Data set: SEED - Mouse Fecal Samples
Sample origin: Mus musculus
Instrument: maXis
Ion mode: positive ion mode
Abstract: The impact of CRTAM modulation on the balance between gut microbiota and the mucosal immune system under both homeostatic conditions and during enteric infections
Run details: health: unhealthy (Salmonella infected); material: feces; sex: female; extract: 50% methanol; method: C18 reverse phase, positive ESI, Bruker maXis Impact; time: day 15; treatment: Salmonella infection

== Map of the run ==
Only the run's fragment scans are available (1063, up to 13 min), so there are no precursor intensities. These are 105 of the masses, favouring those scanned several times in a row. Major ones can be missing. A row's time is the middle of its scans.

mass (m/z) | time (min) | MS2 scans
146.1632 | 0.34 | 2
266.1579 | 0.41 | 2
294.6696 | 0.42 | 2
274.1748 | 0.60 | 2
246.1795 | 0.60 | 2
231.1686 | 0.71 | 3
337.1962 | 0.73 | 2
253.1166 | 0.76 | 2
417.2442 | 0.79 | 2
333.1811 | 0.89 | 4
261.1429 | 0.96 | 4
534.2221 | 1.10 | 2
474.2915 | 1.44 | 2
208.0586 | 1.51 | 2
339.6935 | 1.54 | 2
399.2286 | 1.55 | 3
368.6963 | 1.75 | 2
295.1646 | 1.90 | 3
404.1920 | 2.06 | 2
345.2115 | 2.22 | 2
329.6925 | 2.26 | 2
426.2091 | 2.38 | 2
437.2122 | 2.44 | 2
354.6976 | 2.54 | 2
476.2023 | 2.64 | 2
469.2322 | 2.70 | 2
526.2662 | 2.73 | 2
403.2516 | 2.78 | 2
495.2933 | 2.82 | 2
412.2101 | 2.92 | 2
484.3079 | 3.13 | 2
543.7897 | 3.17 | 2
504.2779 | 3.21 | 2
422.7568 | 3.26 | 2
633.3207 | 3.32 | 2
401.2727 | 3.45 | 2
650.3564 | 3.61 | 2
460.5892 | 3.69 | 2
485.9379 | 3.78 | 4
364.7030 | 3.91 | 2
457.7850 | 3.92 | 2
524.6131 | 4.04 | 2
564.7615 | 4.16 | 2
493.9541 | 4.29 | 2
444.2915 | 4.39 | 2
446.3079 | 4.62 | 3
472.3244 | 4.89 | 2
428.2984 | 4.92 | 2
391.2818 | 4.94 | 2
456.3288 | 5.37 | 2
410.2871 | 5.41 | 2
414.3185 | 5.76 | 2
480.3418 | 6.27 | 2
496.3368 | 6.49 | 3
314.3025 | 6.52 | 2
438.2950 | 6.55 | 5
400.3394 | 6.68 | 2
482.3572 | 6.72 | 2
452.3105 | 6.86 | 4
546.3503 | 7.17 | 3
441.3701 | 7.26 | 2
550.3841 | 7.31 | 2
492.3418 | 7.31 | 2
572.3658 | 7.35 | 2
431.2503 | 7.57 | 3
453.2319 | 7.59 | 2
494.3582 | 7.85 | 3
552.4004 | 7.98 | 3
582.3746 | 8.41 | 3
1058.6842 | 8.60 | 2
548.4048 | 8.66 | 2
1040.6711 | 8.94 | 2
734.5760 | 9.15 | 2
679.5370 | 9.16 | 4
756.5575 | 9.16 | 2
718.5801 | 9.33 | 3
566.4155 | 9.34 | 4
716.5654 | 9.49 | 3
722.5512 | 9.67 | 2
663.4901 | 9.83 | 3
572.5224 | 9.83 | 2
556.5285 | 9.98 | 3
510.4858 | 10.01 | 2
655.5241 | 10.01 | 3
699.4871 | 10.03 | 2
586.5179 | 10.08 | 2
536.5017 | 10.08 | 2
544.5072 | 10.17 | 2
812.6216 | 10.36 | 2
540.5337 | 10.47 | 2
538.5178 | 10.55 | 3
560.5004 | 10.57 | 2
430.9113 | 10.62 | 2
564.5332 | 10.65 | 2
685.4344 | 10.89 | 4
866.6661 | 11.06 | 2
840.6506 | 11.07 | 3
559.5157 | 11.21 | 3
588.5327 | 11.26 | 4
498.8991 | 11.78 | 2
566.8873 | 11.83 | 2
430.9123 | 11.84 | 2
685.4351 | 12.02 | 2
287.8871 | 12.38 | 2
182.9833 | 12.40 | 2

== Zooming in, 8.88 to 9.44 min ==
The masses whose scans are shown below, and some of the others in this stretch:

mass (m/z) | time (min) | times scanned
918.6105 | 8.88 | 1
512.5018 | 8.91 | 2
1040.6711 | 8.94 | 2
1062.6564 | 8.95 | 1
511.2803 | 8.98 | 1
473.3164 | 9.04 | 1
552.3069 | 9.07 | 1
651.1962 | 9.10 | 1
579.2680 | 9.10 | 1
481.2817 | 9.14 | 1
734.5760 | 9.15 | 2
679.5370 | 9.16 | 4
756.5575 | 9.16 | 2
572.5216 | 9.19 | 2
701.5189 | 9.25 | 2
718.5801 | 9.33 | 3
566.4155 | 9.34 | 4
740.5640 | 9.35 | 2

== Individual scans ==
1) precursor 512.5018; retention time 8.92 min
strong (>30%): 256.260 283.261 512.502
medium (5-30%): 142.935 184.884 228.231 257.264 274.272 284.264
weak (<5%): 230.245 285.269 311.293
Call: Composition C32H66NO3+; not identified further.
Peaks:
228.231 C14H30NO+
256.260 C16H34NO+
274.272 C16H36NO2+
283.261 C18H35O2+
512.502 C32H66NO3+ precursor

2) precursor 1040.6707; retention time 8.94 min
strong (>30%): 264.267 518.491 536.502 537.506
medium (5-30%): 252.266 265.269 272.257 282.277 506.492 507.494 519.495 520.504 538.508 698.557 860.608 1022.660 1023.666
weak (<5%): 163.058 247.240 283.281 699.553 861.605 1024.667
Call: Likely formula C52H97NO19 ([M+H]+, ion C52H98NO19+).
Peaks:
252.266 C17H34N+
264.267 C18H34N+
272.257 C16H34NO2+
282.277 C18H36NO+
506.492 C33H64NO2+
518.491 C34H64NO2+
698.557 C40H76NO8+
860.608 C46H86NO13+ (C6H12O6 lost)
1022.660 C52H96NO18+ (H2O lost)

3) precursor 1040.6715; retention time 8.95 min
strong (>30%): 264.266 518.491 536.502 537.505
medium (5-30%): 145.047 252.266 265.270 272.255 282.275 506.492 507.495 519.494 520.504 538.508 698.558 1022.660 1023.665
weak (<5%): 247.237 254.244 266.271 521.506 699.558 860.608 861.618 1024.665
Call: Best ion formula, uncertain: C52H98NO19+.
Peaks:
145.047 C6H9O4+
252.266 C17H34N+
264.266 C18H34N+
272.255 C16H34NO2+
282.275 C18H36NO+
506.492 C33H64NO2+
518.491 C34H64NO2+
698.558 C40H76NO8+
860.608 C46H86NO13+ (C6H12O6 lost)
861.618 C47H89O13+ (C5H9NO6 lost)
1022.660 C52H96NO18+ (H2O lost)

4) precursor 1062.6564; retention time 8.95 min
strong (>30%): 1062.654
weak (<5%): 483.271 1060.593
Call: Appears at about the same time as scan 2, and the two masses fit one molecule, C52H97NO19, as [M+H]+ there and [M+Na]+ here. That would make the ion C52H97NNaO19+.

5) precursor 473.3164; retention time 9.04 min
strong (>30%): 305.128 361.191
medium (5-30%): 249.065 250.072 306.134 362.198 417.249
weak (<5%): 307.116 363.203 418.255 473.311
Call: Likely formula C29H45O3P ([M+H]+, ion C29H46O3P+). Likely class: Benzene and substituted derivatives.
Peaks:
305.128 C17H22O3P+ (C12H24 lost)
361.191 C21H30O3P+ (C8H16 lost)
417.249 C25H38O3P+ (C4H8 lost)
473.311 C29H46O3P+ precursor
Ranked candidates for C29H45O3P [M+H]+:
CC(C)(C)c1ccc(OP(C)(=O)Oc2ccc(C(C)(C)C)cc2C(C)(C)C)c(C(C)(C)C)c1: 0.25
bis(2,4-ditert-butylphenyl) methyl phosphite, COP(Oc1ccc(C(C)(C)C)cc1C(C)(C)C)Oc1ccc(C(C)(C)C)cc1C(C)(C)C: 0.14
Cc1cc(C(C)(C)C)c(OP(O)Oc2ccc(C(C)(C)C)cc2C(C)(C)C)c(C(C)(C)C)c1: 0.11
none of these: 0.50

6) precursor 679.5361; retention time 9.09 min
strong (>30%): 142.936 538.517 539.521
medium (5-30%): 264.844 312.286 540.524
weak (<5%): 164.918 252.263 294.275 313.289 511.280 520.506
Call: Likely formula C36H75N2O7P ([M+H]+, ion C36H76N2O7P+). Likely class: Organic phosphoric acids and derivatives.
Peaks:
312.286 C19H38NO2+
538.517 C34H68NO3+ (C2H8NO4P lost)

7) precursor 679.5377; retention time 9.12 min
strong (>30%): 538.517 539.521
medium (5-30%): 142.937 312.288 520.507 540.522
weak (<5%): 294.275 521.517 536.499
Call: Likely formula C36H75N2O7P ([M+H]+, ion C36H76N2O7P+). Likely class: Organic phosphoric acids and derivatives.
Peaks:
312.288 C19H38NO2+
520.507 C34H66NO2+
538.517 C34H68NO3+ (C2H8NO4P lost)

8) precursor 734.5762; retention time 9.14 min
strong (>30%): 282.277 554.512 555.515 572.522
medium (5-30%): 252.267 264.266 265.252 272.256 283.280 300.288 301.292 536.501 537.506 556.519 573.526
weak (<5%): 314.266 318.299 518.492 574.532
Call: Likely formula C40H79NO10 ([M+H]+, ion C40H80NO10+). Likely class: Sphingolipids.
Peaks:
252.267 C17H34N+
264.266 C18H34N+
265.252 C18H33O+
272.256 C16H34NO2+
282.277 C18H36NO+
300.288 C18H38NO2+
318.299 C18H40NO3+
536.501 C34H66NO3+ (C6H14O7 lost)
554.512 C34H68NO4+ (C6H12O6 lost)
572.522 C34H70NO5+ (C6H10O5 lost)

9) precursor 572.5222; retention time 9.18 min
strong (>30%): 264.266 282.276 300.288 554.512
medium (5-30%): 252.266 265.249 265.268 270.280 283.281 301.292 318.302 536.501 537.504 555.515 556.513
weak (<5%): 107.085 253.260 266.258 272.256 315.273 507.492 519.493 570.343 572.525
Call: Composition C34H70NO5+; not identified further.
Peaks:
107.085 C8H11+
252.266 C17H34N+
264.266 C18H34N+
265.249 C18H33O+
270.280 C17H36NO+
272.256 C16H34NO2+
282.276 C18H36NO+
300.288 C18H38NO2+
536.501 C34H66NO3+ (2 H2O lost)
554.512 C34H68NO4+ (H2O lost)
572.525 C34H70NO5+ precursor

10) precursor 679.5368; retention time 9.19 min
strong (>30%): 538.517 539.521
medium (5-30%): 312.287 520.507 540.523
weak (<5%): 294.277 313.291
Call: Likely formula C36H75N2O7P ([M+H]+, ion C36H76N2O7P+). Likely class: Organic phosphoric acids and derivatives.
Peaks:
294.277 C19H36NO+
312.287 C19H38NO2+
520.507 C34H66NO2+
538.517 C34H68NO3+ (C2H8NO4P lost)

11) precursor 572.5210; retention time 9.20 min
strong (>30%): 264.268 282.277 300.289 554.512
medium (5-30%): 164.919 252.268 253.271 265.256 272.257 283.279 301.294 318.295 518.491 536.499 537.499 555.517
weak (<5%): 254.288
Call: Composition C34H70NO5+; not identified further.
Peaks:
252.268 C17H34N+
264.268 C18H34N+
272.257 C16H34NO2+
282.277 C18H36NO+
300.289 C18H38NO2+
318.295 C18H40NO3+
518.491 C34H64NO2+ (3 H2O lost)
536.499 C34H66NO3+ (2 H2O lost)
554.512 C34H68NO4+ (H2O lost)

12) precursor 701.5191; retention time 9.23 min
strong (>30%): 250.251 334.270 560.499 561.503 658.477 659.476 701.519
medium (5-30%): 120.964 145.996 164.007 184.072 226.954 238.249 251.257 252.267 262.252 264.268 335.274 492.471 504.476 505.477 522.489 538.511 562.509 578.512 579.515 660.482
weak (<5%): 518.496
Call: Composition C36H75N2NaO7P+; not identified further. Likely class: Organic phosphoric acids and derivatives.
Peaks:
145.996 C2H6NNaO3P+
164.007 C2H8NNaO4P+
238.249 C16H32N+
252.267 C17H34N+
262.252 C18H32N+
264.268 C18H34N+
560.499 C34H67NNaO3+ (C2H8NO4P lost)
658.477 C34H70NNaO7P+ (C2H5N lost)
659.476 C33H69N2NaO7P+ (C3H6 lost)
701.519 C36H75N2NaO7P+ precursor

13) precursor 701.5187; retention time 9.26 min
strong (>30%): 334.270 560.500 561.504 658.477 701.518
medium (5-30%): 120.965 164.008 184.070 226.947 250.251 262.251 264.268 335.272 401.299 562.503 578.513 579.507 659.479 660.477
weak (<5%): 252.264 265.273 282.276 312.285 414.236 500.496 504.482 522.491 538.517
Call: Composition C36H75N2NaO7P+; not identified further. Likely class: Organic phosphoric acids and derivatives.
Peaks:
264.268 C18H34N+
414.236 C19H38NNaO5P+
538.517 C34H68NO3+ (C2H7NNaO4P lost)
560.500 C34H67NNaO3+ (C2H8NO4P lost)
658.477 C34H70NNaO7P+ (C2H5N lost)
701.518 C36H75N2NaO7P+ precursor

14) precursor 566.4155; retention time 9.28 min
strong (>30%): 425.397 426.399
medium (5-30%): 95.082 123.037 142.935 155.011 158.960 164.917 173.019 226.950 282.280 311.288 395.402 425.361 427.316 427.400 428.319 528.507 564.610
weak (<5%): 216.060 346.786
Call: lysophosphatidylethanolamine; LPE 24:0; C29H60NO7P; [M+H]+.
Peaks:
173.019 C3H10O6P+
216.060 C5H15NO6P+
311.288 C20H39O2+
425.361 C26H49O4+
425.397 C27H53O3+ (C2H8NO4P lost)
427.316 C21H48O6P+ (C8H13NO lost)

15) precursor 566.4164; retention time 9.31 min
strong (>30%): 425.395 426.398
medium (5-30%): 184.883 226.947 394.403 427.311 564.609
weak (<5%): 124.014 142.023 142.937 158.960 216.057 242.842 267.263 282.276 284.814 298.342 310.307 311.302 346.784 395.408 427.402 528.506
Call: Level 3: LPE 24:0 | C29H60NO7P | [M+H]+.
Peaks:
298.342 C20H44N+
394.403 C26H52NO+ (C3H9O6P lost)
425.395 C27H53O3+ (C2H8NO4P lost)
427.311 C21H48O6P+ (C8H13NO lost)

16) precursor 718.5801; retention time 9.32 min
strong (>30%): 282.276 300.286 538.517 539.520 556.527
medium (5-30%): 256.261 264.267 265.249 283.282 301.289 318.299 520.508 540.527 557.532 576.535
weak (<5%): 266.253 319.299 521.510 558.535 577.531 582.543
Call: Likely formula C40H79NO9 ([M+H]+, ion C40H80NO9+). Likely class: Fatty Acyls.
Peaks:
256.261 C16H34NO+
264.267 C18H34N+
265.249 C18H33O+
282.276 C18H36NO+
300.286 C18H38NO2+
318.299 C18H40NO3+
520.508 C34H66NO2+ (C6H14O7 lost)
538.517 C34H68NO3+ (C6H12O6 lost)
556.527 C34H70NO4+ (C6H10O5 lost)
576.535 C37H70NO3+
582.543 C36H72NO4+ (C4H8O5 lost)

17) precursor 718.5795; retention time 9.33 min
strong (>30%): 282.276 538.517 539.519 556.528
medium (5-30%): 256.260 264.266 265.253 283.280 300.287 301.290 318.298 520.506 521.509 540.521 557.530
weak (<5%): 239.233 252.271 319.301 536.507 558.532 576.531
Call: Likely formula C40H79NO9 ([M+H]+, ion C40H80NO9+). Likely class: Fatty Acyls.
Peaks:
256.260 C16H34NO+
264.266 C18H34N+
265.253 C18H33O+
282.276 C18H36NO+
300.287 C18H38NO2+
318.298 C18H40NO3+
520.506 C34H66NO2+ (C6H14O7 lost)
538.517 C34H68NO3+ (C6H12O6 lost)
556.528 C34H70NO4+ (C6H10O5 lost)

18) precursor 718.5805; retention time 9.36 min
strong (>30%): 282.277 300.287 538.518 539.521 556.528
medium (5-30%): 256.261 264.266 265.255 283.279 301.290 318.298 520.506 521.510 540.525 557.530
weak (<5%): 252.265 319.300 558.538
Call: Likely formula C40H79NO9 ([M+H]+, ion C40H80NO9+). Likely class: Fatty Acyls.
Peaks:
256.261 C16H34NO+
264.266 C18H34N+
282.277 C18H36NO+
300.287 C18H38NO2+
318.298 C18H40NO3+
520.506 C34H66NO2+ (C6H14O7 lost)
538.518 C34H68NO3+ (C6H12O6 lost)
556.528 C34H70NO4+ (C6H10O5 lost)
558.538 C34H72NO4+ (C6H8O5 lost)

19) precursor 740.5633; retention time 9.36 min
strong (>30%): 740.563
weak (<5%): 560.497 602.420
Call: Comes out with scan 16, and together they fit one molecule, C40H79NO9, as [M+H]+ there and [M+Na]+ here. Lipid HexCer 34:0;O3 (C40H79NO9, [M+Na]+); chains and positions are not fixed. Another ion of the same compound would help confirm this.
Peaks:
560.497 C34H67NNaO3+ (C6H12O6 lost)
740.563 C40H79NNaO9+ precursor

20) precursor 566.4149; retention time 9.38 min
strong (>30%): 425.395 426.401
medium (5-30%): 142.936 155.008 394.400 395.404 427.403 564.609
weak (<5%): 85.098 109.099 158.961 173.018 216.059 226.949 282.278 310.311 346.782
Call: LPE 24:0, C29H60NO7P, [M+H]+; lysophosphatidylethanolamine by its class-specific fragments. Branching and the place of the chain on the backbone are not determined.
Peaks:
155.008 C3H8O5P+
282.278 C18H36NO+
310.311 C20H40NO+
394.400 C26H52NO+ (C3H9O6P lost)
425.395 C27H53O3+ (C2H8NO4P lost)

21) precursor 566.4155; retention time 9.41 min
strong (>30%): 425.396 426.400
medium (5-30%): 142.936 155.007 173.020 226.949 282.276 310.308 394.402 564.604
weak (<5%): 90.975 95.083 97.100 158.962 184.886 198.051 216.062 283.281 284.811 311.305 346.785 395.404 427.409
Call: Level 3: LPE 24:0 | C29H60NO7P | [M+H]+.
Peaks:
173.020 C3H10O6P+
282.276 C18H36NO+
310.308 C20H40NO+
394.402 C26H52NO+ (C3H9O6P lost)
425.396 C27H53O3+ (C2H8NO4P lost)

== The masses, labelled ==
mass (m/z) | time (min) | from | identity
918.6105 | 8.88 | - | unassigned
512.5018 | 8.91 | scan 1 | C32H66NO3+
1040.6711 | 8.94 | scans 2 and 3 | probably C52H97NO19 [M+H]+
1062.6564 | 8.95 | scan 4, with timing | probably [M+Na]+ of the molecule that gives 1040.6711 (C52H97NO19)
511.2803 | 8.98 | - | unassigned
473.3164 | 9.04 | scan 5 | probably C29H45O3P [M+H]+
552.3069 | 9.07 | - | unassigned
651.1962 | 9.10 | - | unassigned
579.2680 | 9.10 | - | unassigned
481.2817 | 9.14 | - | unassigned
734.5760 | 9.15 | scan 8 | probably C40H79NO10 [M+H]+
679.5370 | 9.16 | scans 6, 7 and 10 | probably C36H75N2O7P [M+H]+
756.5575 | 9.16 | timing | probably [M+Na]+ of the molecule that gives 734.5760 (C40H79NO10)
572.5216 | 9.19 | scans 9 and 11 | C34H70NO5+
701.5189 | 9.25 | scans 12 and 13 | C36H75N2NaO7P+
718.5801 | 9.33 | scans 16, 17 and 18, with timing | probably [M+H]+ of the molecule that gives 740.5640 (likely HexCer 34:0;O3)
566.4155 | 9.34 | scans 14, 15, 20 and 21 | LPE 24:0, C29H60NO7P [M+H]+
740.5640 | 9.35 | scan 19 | likely HexCer 34:0;O3, C40H79NO9 [M+Na]+

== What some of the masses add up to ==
- At 8.94 min, 2 masses probably come from one molecule, C52H97NO19: 1040.6711 [M+H]+ and 1062.6564 [M+Na]+.
- At 9.15 min, 2 masses probably come from one molecule, C40H79NO10: 734.5760 [M+H]+ and 756.5575 [M+Na]+.
- At 9.35 min, 2 masses probably come from one molecule, likely HexCer 34:0;O3 (C40H79NO9): 740.5640 [M+Na]+ and 718.5801 [M+H]+.